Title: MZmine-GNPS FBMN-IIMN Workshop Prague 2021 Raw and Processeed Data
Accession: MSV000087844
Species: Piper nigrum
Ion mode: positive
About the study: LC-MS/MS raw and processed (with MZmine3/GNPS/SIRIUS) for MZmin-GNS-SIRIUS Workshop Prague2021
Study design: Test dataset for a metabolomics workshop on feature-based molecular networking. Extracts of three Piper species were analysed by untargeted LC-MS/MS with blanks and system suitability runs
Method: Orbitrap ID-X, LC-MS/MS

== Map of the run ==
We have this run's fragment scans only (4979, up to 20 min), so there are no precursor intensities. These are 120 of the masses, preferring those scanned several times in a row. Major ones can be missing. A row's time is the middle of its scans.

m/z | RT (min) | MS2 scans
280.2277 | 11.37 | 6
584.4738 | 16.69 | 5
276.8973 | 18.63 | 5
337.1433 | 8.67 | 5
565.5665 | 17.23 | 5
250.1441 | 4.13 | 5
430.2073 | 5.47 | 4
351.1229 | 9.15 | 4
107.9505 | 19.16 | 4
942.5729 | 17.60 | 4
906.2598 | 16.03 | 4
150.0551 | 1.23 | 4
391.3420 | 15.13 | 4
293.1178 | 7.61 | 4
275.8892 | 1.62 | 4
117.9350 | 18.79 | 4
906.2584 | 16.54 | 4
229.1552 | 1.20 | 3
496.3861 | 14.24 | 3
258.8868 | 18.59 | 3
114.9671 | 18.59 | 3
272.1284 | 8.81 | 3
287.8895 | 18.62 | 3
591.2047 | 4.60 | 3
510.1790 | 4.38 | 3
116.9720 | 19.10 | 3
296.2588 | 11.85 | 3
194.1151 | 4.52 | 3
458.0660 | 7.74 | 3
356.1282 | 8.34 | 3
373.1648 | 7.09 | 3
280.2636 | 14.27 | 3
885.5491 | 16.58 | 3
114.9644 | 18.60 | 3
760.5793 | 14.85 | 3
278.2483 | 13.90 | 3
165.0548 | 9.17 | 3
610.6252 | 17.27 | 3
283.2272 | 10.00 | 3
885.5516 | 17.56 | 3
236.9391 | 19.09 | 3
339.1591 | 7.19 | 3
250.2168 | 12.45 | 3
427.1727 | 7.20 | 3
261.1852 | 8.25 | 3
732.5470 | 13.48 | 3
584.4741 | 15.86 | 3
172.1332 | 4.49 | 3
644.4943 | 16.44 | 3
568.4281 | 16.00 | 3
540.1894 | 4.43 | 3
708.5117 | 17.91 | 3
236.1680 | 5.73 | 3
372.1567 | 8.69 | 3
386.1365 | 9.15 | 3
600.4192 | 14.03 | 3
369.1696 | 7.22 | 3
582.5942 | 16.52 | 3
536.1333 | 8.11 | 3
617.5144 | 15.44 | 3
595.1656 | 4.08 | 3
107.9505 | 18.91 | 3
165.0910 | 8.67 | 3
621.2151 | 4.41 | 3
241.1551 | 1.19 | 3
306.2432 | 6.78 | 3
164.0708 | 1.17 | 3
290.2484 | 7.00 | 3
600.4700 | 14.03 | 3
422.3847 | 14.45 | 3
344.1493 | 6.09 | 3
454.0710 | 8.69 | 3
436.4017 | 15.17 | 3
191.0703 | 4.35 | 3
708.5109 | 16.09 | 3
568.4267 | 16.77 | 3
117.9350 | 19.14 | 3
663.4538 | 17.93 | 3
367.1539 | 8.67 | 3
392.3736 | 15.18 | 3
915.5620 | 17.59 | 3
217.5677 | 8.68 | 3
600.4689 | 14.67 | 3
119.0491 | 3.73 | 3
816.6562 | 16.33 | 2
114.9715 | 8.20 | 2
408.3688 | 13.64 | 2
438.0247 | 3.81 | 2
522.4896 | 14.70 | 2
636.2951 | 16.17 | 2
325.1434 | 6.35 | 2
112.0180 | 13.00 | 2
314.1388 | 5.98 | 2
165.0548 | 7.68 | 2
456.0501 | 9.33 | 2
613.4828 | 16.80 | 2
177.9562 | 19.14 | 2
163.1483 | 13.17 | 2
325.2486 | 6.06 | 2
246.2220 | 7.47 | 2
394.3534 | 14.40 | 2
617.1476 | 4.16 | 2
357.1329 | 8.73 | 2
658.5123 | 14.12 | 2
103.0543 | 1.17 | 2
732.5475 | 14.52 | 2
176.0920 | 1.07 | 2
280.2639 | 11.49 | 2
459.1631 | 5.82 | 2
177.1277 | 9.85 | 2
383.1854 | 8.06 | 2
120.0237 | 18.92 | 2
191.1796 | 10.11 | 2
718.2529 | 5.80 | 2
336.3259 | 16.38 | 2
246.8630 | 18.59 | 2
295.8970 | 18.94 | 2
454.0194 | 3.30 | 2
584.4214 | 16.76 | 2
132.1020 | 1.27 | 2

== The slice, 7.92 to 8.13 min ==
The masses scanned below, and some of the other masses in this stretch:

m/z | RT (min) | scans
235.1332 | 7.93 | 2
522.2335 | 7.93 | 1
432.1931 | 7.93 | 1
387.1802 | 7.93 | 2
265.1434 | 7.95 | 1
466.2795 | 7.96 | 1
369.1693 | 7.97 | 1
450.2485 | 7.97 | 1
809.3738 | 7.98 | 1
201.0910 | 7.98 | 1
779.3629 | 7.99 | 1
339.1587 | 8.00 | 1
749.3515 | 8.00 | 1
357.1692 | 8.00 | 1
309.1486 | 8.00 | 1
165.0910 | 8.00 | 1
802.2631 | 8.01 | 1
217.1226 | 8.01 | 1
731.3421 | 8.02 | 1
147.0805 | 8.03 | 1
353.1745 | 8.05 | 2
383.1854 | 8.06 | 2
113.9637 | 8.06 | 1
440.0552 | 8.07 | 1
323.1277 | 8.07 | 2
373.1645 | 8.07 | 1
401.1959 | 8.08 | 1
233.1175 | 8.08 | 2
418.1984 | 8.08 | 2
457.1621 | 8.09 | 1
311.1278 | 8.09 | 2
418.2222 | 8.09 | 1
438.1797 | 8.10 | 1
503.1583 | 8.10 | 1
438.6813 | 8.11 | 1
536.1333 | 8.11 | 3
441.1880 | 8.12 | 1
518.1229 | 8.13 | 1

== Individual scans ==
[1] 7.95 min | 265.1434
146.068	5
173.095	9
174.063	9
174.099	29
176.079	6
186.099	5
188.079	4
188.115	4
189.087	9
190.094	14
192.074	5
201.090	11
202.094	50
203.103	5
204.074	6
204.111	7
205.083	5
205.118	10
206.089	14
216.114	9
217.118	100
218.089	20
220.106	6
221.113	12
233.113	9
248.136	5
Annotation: Best ion formula, uncertain: C15H21O4+. Much of the strong signal is not assigned to this ion.

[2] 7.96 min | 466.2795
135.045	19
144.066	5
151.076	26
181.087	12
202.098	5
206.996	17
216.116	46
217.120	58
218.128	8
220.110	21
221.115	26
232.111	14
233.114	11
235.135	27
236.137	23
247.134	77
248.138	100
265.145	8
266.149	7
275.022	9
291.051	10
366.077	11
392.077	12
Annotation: Best ion formula, uncertain: C25H40NO7+. Much of the strong signal is not assigned to this ion.

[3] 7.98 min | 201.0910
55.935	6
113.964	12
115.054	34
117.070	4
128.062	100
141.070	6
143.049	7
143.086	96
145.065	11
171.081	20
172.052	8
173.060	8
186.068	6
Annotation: Composition C13H13O2+; not identified further.
Fragment ions: m/z 173.060 C11H9O2+ (C2H4 lost); m/z 171.081 C12H11O+ (CH2O lost); m/z 145.065 C10H9O+ (C3H4O lost); m/z 143.086 C11H11+ (C2H2O2 lost); m/z 143.049 C10H7O+ (C3H6O lost); m/z 141.070 C11H9+ (C2H4O2 lost); m/z 128.062 C10H8+•; m/z 117.070 C9H9+ (C4H4O2 lost); m/z 115.054 C9H7+ (C4H6O2 lost)

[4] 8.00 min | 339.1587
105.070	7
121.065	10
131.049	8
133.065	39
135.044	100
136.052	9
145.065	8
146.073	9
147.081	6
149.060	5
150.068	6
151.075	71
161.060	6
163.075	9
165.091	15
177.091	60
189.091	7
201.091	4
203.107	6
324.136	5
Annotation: Composition C21H23O4+; not identified further.
Fragment ions: m/z 203.107 C13H15O2+; m/z 201.091 C13H13O2+; m/z 189.091 C12H13O2+; m/z 177.091 C11H13O2+; m/z 165.091 C10H13O2+; m/z 163.075 C10H11O2+; m/z 161.060 C10H9O2+; m/z 151.075 C9H11O2+; m/z 149.060 C9H9O2+; m/z 147.081 C10H11O+; m/z 145.065 C10H9O+; m/z 135.044 C8H7O2+; m/z 133.065 C9H9O+; m/z 131.049 C9H7O+; m/z 121.065 C8H9O+; m/z 105.070 C8H9+

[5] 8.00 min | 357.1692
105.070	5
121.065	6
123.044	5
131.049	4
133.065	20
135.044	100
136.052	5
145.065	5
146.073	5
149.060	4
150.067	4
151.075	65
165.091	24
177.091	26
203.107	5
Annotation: Ion C21H25O5+, likely [M+H]+ of C21H24O5; structure open.
Fragment ions: m/z 203.107 C13H15O2+; m/z 177.091 C11H13O2+; m/z 165.091 C10H13O2+; m/z 151.075 C9H11O2+; m/z 149.060 C9H9O2+; m/z 145.065 C10H9O+; m/z 135.044 C8H7O2+; m/z 133.065 C9H9O+; m/z 131.049 C9H7O+; m/z 123.044 C7H7O2+; m/z 121.065 C8H9O+; m/z 105.070 C8H9+

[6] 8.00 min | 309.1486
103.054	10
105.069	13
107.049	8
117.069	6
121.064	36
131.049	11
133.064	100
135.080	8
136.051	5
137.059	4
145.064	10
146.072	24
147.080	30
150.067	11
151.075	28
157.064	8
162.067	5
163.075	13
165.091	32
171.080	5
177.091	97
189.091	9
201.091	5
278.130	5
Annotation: Composition C20H21O3+; not identified further.
Fragment ions: m/z 201.091 C13H13O2+; m/z 189.091 C12H13O2+; m/z 177.091 C11H13O2+; m/z 171.080 C12H11O+; m/z 165.091 C10H13O2+; m/z 163.075 C10H11O2+; m/z 157.064 C11H9O+; m/z 151.075 C9H11O2+; m/z 150.067 C9H10O2+•; m/z 147.080 C10H11O+; m/z 146.072 C10H10O+•; m/z 145.064 C10H9O+; m/z 137.059 C8H9O2+; m/z 135.080 C9H11O+; m/z 133.064 C9H9O+; m/z 131.049 C9H7O+; m/z 121.064 C8H9O+; m/z 117.069 C9H9+; m/z 107.049 C7H7O+; m/z 105.069 C8H9+; m/z 103.054 C8H7+

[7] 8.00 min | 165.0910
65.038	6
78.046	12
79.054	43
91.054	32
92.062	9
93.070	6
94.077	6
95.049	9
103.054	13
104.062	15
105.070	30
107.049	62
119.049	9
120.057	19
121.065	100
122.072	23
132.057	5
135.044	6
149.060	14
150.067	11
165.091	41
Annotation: Composition C10H13O2+; not identified further.
Fragment ions: m/z 165.091 C10H13O2+ precursor; m/z 150.067 C9H10O2+•; m/z 149.060 C9H9O2+ (CH4 lost); m/z 135.044 C8H7O2+ (C2H6 lost); m/z 122.072 C8H10O+•; m/z 121.065 C8H9O+ (C2H4O lost); m/z 120.057 C8H8O+•; m/z 119.049 C8H7O+ (C2H6O lost); m/z 107.049 C7H7O+ (C3H6O lost); m/z 105.070 C8H9+ (C2H4O2 lost); m/z 104.062 C8H8+•; m/z 103.054 C8H7+ (C2H6O2 lost); m/z 95.049 C6H7O+ (C4H6O lost); m/z 93.070 C7H9+ (C3H4O2 lost); m/z 91.054 C7H7+ (C3H6O2 lost); m/z 79.054 C6H7+ (C4H6O2 lost); m/z 78.046 C6H6+•; m/z 65.038 C5H5+

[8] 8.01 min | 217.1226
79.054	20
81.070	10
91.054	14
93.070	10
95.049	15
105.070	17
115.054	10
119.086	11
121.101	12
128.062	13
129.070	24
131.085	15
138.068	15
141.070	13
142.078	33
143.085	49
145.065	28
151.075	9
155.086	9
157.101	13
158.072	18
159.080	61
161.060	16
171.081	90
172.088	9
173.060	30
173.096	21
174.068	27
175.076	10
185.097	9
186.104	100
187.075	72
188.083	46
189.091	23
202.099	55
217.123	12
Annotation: Composition C14H17O2+; not identified further.
Fragment ions: m/z 217.123 C14H17O2+ precursor; m/z 202.099 C13H14O2+•; m/z 189.091 C12H13O2+ (C2H4 lost); m/z 188.083 C12H12O2+•; m/z 187.075 C12H11O2+ (C2H6 lost); m/z 186.104 C13H14O+•; m/z 175.076 C11H11O2+ (C3H6 lost); m/z 174.068 C11H10O2+•; m/z 173.096 C12H13O+ (C2H4O lost); m/z 173.060 C11H9O2+ (C3H8 lost); m/z 171.081 C12H11O+ (C2H6O lost); m/z 161.060 C10H9O2+ (C4H8 lost); m/z 159.080 C11H11O+ (C3H6O lost); m/z 158.072 C11H10O+•; m/z 157.101 C12H13+ (C2H4O2 lost); m/z 155.086 C12H11+ (C2H6O2 lost); m/z 151.075 C9H11O2+ (C5H6 lost); m/z 145.065 C10H9O+ (C4H8O lost); m/z 143.085 C11H11+ (C3H6O2 lost); m/z 142.078 C11H10+•; m/z 141.070 C11H9+ (C3H8O2 lost); m/z 138.068 C8H10O2+•; m/z 131.085 C10H11+ (C4H6O2 lost); m/z 129.070 C10H9+ (C4H8O2 lost); m/z 128.062 C10H8+•; m/z 121.101 C9H13+ (C5H4O2 lost); m/z 119.086 C9H11+ (C5H6O2 lost); m/z 115.054 C9H7+; m/z 105.070 C8H9+; m/z 95.049 C6H7O+; m/z 93.070 C7H9+; m/z 91.054 C7H7+; m/z 81.070 C6H9+; m/z 79.054 C6H7+

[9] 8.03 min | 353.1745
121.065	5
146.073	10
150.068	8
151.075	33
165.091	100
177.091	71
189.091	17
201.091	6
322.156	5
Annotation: Best ion formula, uncertain: C22H25O4+.
Fragment ions: m/z 201.091 C13H13O2+; m/z 189.091 C12H13O2+; m/z 177.091 C11H13O2+; m/z 165.091 C10H13O2+; m/z 151.075 C9H11O2+; m/z 121.065 C8H9O+

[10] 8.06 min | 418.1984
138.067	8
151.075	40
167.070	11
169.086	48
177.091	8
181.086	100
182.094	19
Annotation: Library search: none. Candidate ion formulas, none certain: C19H33NO7P+ 0.39; C21H28N3O6+ 0.09. Small ions: 169.086 C9H13O3+, 167.070 C9H11O3+, 151.075 C9H11O2+.

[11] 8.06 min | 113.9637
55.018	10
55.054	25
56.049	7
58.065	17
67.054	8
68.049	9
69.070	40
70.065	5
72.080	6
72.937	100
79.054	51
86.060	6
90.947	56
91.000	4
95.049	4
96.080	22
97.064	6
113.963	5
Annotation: Likely iron adduct ion: FeC2H4NO+. This scan alone may not settle the call.

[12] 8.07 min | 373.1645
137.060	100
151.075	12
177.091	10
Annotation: Level 2: arctigenin | C21H24O6 | [M+H]+ | COc1cc(CC2C(=O)OCC2Cc2ccc(OC)c(OC)c2)ccc1O.
Fragment ions: m/z 177.091 C11H13O2+; m/z 151.075 C9H11O2+ (*Cc1ccc(OC)c(OC)c1); m/z 137.060 C8H9O2+

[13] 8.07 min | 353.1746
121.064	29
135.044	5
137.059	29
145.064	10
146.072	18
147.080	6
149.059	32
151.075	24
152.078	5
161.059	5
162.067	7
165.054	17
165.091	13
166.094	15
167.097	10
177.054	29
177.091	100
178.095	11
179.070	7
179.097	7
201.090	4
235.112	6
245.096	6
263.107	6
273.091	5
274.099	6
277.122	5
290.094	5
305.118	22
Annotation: Best ion formula, uncertain: C22H25O4+.
Fragment ions: m/z 277.122 C19H17O2+ (C3H8O2 lost); m/z 235.112 C17H15O+; m/z 201.090 C13H13O2+; m/z 179.070 C10H11O3+; m/z 177.091 C11H13O2+; m/z 177.054 C10H9O3+; m/z 165.091 C10H13O2+; m/z 165.054 C9H9O3+; m/z 161.059 C10H9O2+; m/z 151.075 C9H11O2+; m/z 149.059 C9H9O2+; m/z 147.080 C10H11O+; m/z 146.072 C10H10O+•; m/z 145.064 C10H9O+; m/z 137.059 C8H9O2+; m/z 135.044 C8H7O2+; m/z 121.064 C8H9O+

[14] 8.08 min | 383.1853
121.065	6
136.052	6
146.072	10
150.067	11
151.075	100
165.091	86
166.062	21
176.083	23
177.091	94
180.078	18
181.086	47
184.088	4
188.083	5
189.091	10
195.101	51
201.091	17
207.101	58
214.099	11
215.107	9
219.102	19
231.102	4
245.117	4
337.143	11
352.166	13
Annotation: Composition C23H27O5+; not identified further.
Fragment ions: m/z 352.166 C22H24O4+•; m/z 337.143 C21H21O4+ (C2H6O lost); m/z 245.117 C15H17O3+; m/z 231.102 C14H15O3+; m/z 219.102 C13H15O3+; m/z 215.107 C14H15O2+; m/z 214.099 C14H14O2+•; m/z 207.101 C12H15O3+; m/z 201.091 C13H13O2+; m/z 195.101 C11H15O3+; m/z 189.091 C12H13O2+; m/z 181.086 C10H13O3+; m/z 180.078 C10H12O3+•; m/z 177.091 C11H13O2+; m/z 176.083 C11H12O2+•; m/z 166.062 C9H10O3+•; m/z 165.091 C10H13O2+; m/z 151.075 C9H11O2+; m/z 150.067 C9H10O2+•; m/z 146.072 C10H10O+•; m/z 121.065 C8H9O+

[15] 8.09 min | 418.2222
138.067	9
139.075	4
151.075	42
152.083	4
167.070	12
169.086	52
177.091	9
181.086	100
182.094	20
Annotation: Composition C23H32NO6+; not identified further.
Fragment ions: m/z 182.094 C10H14O3+•; m/z 181.086 C10H13O3+; m/z 177.091 C11H13O2+; m/z 169.086 C9H13O3+; m/z 167.070 C9H11O3+; m/z 151.075 C9H11O2+; m/z 139.075 C8H11O2+

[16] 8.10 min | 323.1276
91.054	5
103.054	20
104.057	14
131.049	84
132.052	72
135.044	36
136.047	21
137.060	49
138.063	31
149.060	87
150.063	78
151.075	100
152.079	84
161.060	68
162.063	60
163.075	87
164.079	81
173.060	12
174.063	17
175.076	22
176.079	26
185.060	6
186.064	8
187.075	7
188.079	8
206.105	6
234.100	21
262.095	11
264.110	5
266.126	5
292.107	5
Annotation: Best ion formula, uncertain: C20H19O4+.
Fragment ions: m/z 187.075 C12H11O2+; m/z 185.060 C12H9O2+; m/z 175.076 C11H11O2+; m/z 173.060 C11H9O2+; m/z 163.075 C10H11O2+; m/z 161.060 C10H9O2+; m/z 151.075 C9H11O2+; m/z 149.060 C9H9O2+; m/z 137.060 C8H9O2+; m/z 135.044 C8H7O2+; m/z 131.049 C9H7O+; m/z 103.054 C8H7+; m/z 91.054 C7H7+

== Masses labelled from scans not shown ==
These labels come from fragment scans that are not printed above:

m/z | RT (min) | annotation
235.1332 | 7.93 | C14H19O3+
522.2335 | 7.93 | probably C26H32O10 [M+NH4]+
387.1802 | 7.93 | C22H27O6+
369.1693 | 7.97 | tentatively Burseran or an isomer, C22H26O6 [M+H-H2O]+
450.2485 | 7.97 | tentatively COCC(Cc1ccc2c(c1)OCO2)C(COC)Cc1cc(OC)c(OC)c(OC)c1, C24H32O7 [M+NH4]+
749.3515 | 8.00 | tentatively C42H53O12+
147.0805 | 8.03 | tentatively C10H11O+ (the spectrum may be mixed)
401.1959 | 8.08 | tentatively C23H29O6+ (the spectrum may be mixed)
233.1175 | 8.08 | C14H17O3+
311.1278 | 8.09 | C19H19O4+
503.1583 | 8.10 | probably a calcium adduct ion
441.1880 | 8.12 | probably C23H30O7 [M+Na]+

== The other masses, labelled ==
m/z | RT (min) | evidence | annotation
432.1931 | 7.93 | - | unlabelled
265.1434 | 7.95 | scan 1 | tentatively C15H21O4+ (the spectrum may be mixed)
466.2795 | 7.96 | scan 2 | tentatively C25H40NO7+ (the spectrum may be mixed)
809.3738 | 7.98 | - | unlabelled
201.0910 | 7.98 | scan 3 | C13H13O2+
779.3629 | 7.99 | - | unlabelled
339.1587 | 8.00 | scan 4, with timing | probably [M+H-H2O]+ of the molecule that gives 357.1692 (C21H24O5)
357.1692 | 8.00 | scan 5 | probably C21H24O5 [M+H]+
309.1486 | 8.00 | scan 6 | C20H21O3+
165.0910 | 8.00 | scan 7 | C10H13O2+
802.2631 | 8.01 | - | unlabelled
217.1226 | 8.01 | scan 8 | C14H17O2+
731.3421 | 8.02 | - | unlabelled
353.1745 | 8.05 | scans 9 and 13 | tentatively C22H25O4+
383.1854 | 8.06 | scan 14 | C23H27O5+
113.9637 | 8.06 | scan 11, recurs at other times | probably an iron adduct ion (perhaps background, or a peak's tail)
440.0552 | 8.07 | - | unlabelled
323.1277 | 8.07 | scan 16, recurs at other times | tentatively C20H19O4+ (perhaps background, or a peak's tail)
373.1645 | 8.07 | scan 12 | putatively arctigenin, C21H24O6 [M+H]+
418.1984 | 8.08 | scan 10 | unlabelled
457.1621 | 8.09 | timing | probably [M+K]+ of the molecule that gives 441.1880 (C23H30O7)
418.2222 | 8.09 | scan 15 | C23H32NO6+
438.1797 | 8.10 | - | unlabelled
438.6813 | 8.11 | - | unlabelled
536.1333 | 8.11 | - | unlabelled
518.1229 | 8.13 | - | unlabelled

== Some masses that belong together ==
- At 8.00 min, 2 masses probably come from one molecule, C21H24O5: 357.1692 [M+H]+ and 339.1587 [M+H-H2O]+.
- At 8.12 min, 2 masses probably come from one molecule, C23H30O7: 441.1880 [M+Na]+ and 457.1621 [M+K]+.